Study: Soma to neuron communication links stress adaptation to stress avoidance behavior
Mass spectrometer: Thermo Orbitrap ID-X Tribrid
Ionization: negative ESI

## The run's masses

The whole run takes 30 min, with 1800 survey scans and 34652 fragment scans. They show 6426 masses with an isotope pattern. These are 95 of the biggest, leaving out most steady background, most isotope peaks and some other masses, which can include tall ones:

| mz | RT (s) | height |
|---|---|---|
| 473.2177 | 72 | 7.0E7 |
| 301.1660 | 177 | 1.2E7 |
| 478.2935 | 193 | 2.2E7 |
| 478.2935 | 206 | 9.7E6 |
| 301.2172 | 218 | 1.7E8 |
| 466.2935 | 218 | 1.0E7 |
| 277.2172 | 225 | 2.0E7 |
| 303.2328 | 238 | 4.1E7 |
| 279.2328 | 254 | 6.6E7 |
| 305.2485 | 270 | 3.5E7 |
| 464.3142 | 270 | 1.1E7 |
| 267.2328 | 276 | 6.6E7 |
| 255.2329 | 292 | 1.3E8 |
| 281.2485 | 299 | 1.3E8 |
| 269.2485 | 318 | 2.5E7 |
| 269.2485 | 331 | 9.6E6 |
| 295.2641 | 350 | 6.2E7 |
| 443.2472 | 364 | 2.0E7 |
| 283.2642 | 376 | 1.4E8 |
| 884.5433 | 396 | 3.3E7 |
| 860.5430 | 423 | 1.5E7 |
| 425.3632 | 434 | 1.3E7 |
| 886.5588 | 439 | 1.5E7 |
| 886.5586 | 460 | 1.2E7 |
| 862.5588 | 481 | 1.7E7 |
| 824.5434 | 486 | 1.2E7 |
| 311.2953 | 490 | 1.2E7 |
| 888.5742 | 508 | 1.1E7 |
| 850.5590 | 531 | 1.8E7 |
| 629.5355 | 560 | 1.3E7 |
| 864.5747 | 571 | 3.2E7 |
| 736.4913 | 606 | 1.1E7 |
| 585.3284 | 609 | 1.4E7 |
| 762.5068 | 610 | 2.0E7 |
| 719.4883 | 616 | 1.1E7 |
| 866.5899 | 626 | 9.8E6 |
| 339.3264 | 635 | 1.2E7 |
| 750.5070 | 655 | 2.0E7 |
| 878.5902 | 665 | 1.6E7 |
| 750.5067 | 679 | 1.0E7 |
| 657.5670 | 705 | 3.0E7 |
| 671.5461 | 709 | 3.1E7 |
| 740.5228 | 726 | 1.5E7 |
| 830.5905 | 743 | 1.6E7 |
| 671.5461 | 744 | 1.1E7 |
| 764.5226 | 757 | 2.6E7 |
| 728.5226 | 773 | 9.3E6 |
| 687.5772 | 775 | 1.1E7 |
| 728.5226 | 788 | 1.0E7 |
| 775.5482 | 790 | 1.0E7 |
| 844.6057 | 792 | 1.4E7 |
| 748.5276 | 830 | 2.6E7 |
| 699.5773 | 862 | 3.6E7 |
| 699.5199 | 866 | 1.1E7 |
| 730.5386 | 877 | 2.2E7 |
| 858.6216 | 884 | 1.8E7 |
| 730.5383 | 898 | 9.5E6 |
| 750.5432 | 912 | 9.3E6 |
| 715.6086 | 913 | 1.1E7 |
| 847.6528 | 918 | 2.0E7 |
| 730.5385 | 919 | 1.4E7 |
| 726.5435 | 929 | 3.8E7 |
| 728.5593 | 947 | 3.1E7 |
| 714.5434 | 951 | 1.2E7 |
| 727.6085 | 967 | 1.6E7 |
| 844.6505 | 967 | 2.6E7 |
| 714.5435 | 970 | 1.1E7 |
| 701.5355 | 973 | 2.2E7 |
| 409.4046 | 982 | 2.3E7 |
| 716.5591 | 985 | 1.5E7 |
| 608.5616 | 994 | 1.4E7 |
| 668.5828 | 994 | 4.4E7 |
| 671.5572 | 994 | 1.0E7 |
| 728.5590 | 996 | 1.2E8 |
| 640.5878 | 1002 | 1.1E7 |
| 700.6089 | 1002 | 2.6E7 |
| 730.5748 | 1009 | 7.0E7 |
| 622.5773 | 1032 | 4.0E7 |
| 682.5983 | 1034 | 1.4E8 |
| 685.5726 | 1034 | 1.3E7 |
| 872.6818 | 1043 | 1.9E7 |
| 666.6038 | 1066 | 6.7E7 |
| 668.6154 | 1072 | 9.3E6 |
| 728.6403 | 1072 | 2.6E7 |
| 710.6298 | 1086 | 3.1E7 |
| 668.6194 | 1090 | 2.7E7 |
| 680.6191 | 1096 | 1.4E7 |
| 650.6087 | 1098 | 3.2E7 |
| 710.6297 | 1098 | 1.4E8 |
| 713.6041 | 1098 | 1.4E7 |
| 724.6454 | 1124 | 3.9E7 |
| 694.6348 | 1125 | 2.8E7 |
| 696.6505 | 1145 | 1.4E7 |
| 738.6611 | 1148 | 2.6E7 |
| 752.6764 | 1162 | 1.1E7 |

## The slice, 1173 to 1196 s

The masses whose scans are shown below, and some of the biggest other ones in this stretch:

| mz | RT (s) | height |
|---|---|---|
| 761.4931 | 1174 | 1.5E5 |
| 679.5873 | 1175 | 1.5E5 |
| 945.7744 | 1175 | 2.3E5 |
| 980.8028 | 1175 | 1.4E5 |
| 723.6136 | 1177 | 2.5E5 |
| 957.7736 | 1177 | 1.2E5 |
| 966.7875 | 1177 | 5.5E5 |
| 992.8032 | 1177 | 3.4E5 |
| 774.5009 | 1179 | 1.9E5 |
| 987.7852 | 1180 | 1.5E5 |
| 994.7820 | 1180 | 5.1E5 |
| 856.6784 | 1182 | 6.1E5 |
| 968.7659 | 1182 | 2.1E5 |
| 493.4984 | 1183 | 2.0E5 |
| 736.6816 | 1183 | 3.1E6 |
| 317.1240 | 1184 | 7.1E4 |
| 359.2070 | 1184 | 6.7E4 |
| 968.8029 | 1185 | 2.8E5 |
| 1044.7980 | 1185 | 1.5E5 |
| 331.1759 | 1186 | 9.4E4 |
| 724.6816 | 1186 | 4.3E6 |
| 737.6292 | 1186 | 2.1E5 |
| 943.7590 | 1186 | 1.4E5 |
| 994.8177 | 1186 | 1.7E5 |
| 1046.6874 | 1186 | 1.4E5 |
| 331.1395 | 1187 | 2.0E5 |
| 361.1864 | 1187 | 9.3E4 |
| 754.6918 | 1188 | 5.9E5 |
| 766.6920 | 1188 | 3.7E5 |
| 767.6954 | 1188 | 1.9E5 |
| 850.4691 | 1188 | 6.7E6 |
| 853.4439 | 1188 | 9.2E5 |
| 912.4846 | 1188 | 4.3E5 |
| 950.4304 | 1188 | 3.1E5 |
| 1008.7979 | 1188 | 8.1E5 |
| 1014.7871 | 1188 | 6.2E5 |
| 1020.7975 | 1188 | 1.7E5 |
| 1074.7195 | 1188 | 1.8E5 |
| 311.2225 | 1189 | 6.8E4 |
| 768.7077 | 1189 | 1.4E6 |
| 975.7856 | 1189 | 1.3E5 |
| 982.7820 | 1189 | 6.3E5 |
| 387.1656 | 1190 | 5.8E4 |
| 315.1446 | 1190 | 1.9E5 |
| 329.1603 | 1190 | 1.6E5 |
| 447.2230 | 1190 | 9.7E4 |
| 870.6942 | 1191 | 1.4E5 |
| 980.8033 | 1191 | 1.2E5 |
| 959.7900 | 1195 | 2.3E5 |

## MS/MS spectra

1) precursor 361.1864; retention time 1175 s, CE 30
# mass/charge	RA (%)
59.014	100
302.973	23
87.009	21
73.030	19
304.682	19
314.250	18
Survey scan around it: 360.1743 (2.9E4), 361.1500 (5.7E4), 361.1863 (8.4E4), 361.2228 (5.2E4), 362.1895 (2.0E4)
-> The ion is C17H29O8-. Estimated probability 0.99.
Assigned peaks: 59.014 C2H3O2- | 73.030 C3H5O2- | 87.009 C3H3O3-

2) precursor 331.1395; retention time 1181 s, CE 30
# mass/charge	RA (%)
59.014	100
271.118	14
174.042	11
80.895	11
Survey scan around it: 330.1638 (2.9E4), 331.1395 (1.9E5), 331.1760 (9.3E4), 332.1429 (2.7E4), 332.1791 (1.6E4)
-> The ion is C15H23O8-. Estimated probability 0.93.
Assigned peaks: 59.014 C2H3O2- | 271.118 C13H19O6- (C2H4O2 lost)

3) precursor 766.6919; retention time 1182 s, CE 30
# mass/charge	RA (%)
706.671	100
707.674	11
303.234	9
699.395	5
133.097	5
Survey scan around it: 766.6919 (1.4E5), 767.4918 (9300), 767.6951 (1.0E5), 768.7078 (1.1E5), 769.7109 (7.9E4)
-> The ion is C47H92NO6-. Estimated probability 0.98. Class: Sphingolipids.
Assigned peaks: 303.234 C20H31O2- | 706.671 C45H88NO4- (C2H4O2 lost)

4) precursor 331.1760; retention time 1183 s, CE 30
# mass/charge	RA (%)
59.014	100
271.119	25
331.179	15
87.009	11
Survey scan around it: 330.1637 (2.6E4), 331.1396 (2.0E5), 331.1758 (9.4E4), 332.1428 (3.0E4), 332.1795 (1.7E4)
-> The ion is C16H27O7-. Estimated probability 0.98.
Assigned peaks: 59.014 C2H3O2- | 87.009 C3H3O3- | 271.119 C13H19O6- (C3H8O lost) | 331.179 C16H27O7- precursor

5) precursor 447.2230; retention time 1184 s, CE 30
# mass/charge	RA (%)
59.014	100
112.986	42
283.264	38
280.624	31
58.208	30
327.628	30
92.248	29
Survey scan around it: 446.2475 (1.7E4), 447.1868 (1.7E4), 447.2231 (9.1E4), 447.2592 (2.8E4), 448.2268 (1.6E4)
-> Tentative composition C21H35O10-. This scan alone may not settle the call. Much of the strong signal is not assigned to this ion.

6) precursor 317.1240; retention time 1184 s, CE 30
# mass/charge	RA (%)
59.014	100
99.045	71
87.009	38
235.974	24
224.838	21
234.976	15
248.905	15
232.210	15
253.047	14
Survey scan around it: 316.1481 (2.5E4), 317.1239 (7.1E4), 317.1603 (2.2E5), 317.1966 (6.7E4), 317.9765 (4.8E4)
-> The ion is C14H21O8-. This scan alone may not settle the call. Estimated probability 0.96. The spectrum may be mixed.
Assigned peaks: 59.014 C2H3O2- | 87.009 C3H3O3- | 99.045 C5H7O2-

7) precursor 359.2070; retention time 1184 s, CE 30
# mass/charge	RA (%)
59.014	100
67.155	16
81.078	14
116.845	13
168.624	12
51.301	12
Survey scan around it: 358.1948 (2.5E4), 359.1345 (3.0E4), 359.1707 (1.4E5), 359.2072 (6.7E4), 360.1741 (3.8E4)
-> The ion is C18H31O7-. Estimated probability 0.91. The spectrum may be mixed.
Assigned peaks: 59.014 C2H3O2-

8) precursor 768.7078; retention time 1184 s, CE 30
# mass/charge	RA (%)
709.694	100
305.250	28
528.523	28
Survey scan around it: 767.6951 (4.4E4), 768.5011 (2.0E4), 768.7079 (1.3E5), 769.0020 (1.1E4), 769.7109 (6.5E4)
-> Likely the lipid Cer 45:0;O3 (C45H91NO4, [M+CH3COO]-). This scan alone may not settle the call. Estimated probability 0.70.

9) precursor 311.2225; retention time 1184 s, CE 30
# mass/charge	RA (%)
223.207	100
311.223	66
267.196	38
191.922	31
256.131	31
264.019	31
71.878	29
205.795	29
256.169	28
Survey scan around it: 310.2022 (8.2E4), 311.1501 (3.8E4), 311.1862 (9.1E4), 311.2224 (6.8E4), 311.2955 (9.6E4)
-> Tentative composition C18H31O4-. The spectrum may be mixed.

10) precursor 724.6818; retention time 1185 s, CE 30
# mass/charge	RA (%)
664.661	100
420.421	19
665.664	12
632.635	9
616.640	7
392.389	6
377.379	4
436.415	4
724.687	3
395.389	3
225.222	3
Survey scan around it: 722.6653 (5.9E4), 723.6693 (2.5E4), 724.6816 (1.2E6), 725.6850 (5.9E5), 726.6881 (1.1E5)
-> The ion is C45H90NO5-. Estimated probability 1.00. Class: Sphingolipids.
Assigned peaks: 392.389 C26H50NO- | 420.421 C28H54NO- | 616.640 C42H82NO- (C3H8O4 lost) | 632.635 C42H82NO2- (C3H8O3 lost) | 664.661 C43H86NO3- (C2H4O2 lost) | 724.687 C45H90NO5- precursor

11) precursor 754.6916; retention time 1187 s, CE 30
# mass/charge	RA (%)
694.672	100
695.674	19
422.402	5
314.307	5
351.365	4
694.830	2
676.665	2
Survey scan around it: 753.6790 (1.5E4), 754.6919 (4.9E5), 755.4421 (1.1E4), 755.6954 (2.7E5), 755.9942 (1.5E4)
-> Comes out with scan 8, and the two masses fit one molecule, C45H91NO4, as [M+CH3COO]- there and [M+HCOO]- here. Going by this scan only: Lipid Cer 44:0;O3 (C44H89NO4, [M+CH3COO]-); chains and positions are not fixed. Estimated probability 0.98.
Assigned peaks: 314.307 C19H40NO2- | 694.672 C44H88NO4- (C2H4O2 lost)

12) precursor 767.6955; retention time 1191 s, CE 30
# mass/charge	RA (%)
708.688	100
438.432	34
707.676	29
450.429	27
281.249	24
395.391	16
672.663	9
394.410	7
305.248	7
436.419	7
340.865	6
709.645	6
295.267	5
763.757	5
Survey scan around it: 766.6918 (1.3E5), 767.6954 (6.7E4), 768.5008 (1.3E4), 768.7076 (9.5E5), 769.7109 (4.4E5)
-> The ion is C47H92NO6-. What was isolated is the M+1 isotope of that ion. Estimated probability 0.96.

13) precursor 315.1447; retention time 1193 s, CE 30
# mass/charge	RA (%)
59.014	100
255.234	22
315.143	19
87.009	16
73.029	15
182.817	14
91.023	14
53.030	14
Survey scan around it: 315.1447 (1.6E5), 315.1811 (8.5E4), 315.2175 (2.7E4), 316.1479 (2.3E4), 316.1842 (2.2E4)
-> The ion is C15H23O7-. This scan alone may not settle the call. Estimated probability 0.93.
Assigned peaks: 59.014 C2H3O2- | 73.029 C3H5O2- | 87.009 C3H3O3- | 315.143 C15H23O7- precursor

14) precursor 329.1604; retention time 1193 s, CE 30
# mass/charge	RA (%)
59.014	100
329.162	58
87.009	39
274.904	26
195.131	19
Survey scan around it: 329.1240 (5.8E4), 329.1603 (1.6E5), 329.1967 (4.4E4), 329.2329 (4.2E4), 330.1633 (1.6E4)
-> Tentative composition C16H25O7-. Estimated probability 0.54. The spectrum may be mixed.
Assigned peaks: 59.014 C2H3O2- | 87.009 C3H3O3- | 329.162 C16H25O7- precursor

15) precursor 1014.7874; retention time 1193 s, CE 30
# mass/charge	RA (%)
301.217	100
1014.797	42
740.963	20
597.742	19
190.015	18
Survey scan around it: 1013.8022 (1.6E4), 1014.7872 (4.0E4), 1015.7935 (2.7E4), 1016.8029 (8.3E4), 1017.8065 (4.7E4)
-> C61H109NO8P-; most likely C61H110NO8P as [M-H]-. No structure assigned. Estimated probability 0.72. Class: Glycerophospholipids.
Assigned peaks: 301.217 C20H29O2- | 1014.797 C61H109NO8P- precursor
Structure candidates for C61H110NO8P [M-H]-, most likely first: 0.09 CCC=CCC=CCC=CCC=CCC=CCCCC(=O)OC(COC=CCCCCCCCCCCCCCCCCCCCCCCCCCC)COP(=O)(O)OCCNC(=O)CCCCCCC | 0.06 CCC=CCC=CCC=CCC=CCC=CCCCC(=O)OC(COC=CCCCCCCCCCCCCCCCCCCCCCCCCCCCC)COP(=O)(O)OCCNC(=O)CCCCC | 0.06 CCC=CCC=CCC=CCC=CCC=CCCCC(=O)OC(COC=CCCCCCCCCCCCCCCCCCCCCCC)COP(=O)(O)OCCNC(=O)CCCCCCCCCCC | 0.06 CCC=CCC=CCC=CCC=CCC=CCCCC(=O)OC(COC=CCCCCCCCCCCCCCCCCCCCC)COP(=O)(O)OCCNC(=O)CCCCCCCCCCCCC | 0.04 CCC=CCC=CCC=CCC=CCC=CCCCC(=O)OC(COC=CCCCCCCCCCCCCCCCCCC)COP(=O)(O)OCCNC(=O)CCCCCCCCCCCCCCC | 0.69 other

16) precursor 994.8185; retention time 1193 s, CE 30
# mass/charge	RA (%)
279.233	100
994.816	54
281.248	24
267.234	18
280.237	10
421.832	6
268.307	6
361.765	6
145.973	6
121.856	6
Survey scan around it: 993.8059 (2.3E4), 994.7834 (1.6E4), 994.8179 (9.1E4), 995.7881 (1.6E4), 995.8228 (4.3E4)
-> C59H113NO8P-; most likely C59H114NO8P as [M-H]-. No structure assigned. Estimated probability 0.95. Class: Glycerophospholipids.
Assigned peaks: 279.233 C18H31O2- | 281.248 C18H33O2- | 994.816 C59H113NO8P- precursor
Structure candidates for C59H114NO8P [M-H]-, most likely first: 0.25 CCCCCC=CCC=CCCCCCCCC(=O)OC(COCCCCCCCCCCCCCCCCCC)COP(=O)(O)OCCNC(=O)CCCCCCCCCCCCCCCCC | 0.20 CCCCCC=CCC=CCCCCCCCC(=O)OC(COCCCCCCCCCCCCCCCCCCCC)COP(=O)(O)OCCNC(=O)CCCCCCCCCCCCCCC | 0.55 other

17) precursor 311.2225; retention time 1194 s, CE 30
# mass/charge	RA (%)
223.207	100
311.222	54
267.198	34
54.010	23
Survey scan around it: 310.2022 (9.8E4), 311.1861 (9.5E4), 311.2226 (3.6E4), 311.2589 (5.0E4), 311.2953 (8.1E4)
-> Tentative composition C18H31O4-. Estimated probability 0.85. The spectrum may be mixed.
Assigned peaks: 223.207 C15H27O- (C3H4O3 lost) | 311.222 C18H31O4- precursor

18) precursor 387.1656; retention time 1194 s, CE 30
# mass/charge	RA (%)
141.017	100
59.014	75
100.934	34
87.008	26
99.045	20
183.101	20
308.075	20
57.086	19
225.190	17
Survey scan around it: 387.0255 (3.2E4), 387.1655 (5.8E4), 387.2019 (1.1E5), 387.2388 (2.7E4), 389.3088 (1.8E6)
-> Tentative composition C18H27O9-. This scan alone may not settle the call. Much of the strong signal is not assigned to this ion. The spectrum may be mixed.

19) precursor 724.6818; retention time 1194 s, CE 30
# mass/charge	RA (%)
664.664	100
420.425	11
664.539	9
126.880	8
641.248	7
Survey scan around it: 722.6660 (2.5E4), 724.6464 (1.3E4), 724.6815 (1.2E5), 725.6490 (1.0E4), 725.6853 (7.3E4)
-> The ion is C45H90NO5-.

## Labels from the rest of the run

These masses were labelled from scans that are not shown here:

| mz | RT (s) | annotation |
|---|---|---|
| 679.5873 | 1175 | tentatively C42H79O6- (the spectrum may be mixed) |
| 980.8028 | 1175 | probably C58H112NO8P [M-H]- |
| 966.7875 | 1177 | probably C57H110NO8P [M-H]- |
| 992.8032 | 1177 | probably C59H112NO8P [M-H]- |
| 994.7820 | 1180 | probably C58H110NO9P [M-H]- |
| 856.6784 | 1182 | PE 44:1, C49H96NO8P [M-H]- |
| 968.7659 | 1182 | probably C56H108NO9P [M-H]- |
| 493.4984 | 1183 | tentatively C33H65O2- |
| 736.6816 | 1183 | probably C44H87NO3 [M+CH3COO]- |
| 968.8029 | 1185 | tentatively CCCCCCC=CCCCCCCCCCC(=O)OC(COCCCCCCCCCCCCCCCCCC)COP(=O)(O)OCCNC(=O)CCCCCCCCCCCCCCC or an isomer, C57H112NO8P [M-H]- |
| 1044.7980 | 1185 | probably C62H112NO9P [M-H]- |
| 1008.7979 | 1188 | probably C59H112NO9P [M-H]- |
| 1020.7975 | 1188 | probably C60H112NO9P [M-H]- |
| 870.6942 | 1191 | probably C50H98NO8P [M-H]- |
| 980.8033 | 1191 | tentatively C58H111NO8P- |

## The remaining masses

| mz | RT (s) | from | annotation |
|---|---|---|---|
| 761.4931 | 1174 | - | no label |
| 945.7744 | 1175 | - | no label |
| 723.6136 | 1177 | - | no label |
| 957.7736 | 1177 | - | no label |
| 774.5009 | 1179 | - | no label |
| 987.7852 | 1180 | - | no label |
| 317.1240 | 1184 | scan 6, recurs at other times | probably C14H21O8- (the spectrum may be mixed) (perhaps background, or a peak's tail) |
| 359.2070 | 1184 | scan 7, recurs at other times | C18H31O7- (the spectrum may be mixed) (perhaps background, or a peak's tail) |
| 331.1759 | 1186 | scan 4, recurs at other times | C16H27O7- (perhaps background, or a peak's tail) |
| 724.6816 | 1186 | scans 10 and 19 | C45H90NO5- |
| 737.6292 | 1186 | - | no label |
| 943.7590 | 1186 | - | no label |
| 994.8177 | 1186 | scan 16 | probably C59H114NO8P [M-H]- |
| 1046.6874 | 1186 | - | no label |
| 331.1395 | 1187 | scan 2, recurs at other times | C15H23O8- (perhaps background, or a peak's tail) |
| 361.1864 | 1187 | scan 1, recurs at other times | C17H29O8- (perhaps background, or a peak's tail) |
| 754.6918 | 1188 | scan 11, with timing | Cer 44:0;O3, C44H89NO4 [M+CH3COO]-, though it may just be [M+HCOO]- of the molecule that gives 768.7077 (likely Cer 45:0;O3) |
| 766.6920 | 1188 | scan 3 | C47H92NO6- |
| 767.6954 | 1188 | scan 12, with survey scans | probably an isotope peak of 766.6920 |
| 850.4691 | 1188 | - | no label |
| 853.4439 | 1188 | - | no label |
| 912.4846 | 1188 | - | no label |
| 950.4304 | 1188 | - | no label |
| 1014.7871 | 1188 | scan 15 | probably C61H110NO8P [M-H]- |
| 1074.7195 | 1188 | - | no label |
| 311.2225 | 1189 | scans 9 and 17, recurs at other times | tentatively C18H31O4- (the spectrum may be mixed) (perhaps background, or a peak's tail) |
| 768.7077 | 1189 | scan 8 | likely Cer 45:0;O3, C45H91NO4 [M+CH3COO]- |
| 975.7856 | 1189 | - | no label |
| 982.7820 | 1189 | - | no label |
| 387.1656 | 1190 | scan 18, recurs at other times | tentatively C18H27O9- (the spectrum may be mixed) (perhaps background, or a peak's tail) |
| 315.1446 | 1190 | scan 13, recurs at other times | probably C15H23O7- (perhaps background, or a peak's tail) |
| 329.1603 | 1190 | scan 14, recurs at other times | tentatively C16H25O7- (the spectrum may be mixed) (perhaps background, or a peak's tail) |
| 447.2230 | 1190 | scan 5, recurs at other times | tentatively C21H35O10- (the spectrum may be mixed) (perhaps background, or a peak's tail) |
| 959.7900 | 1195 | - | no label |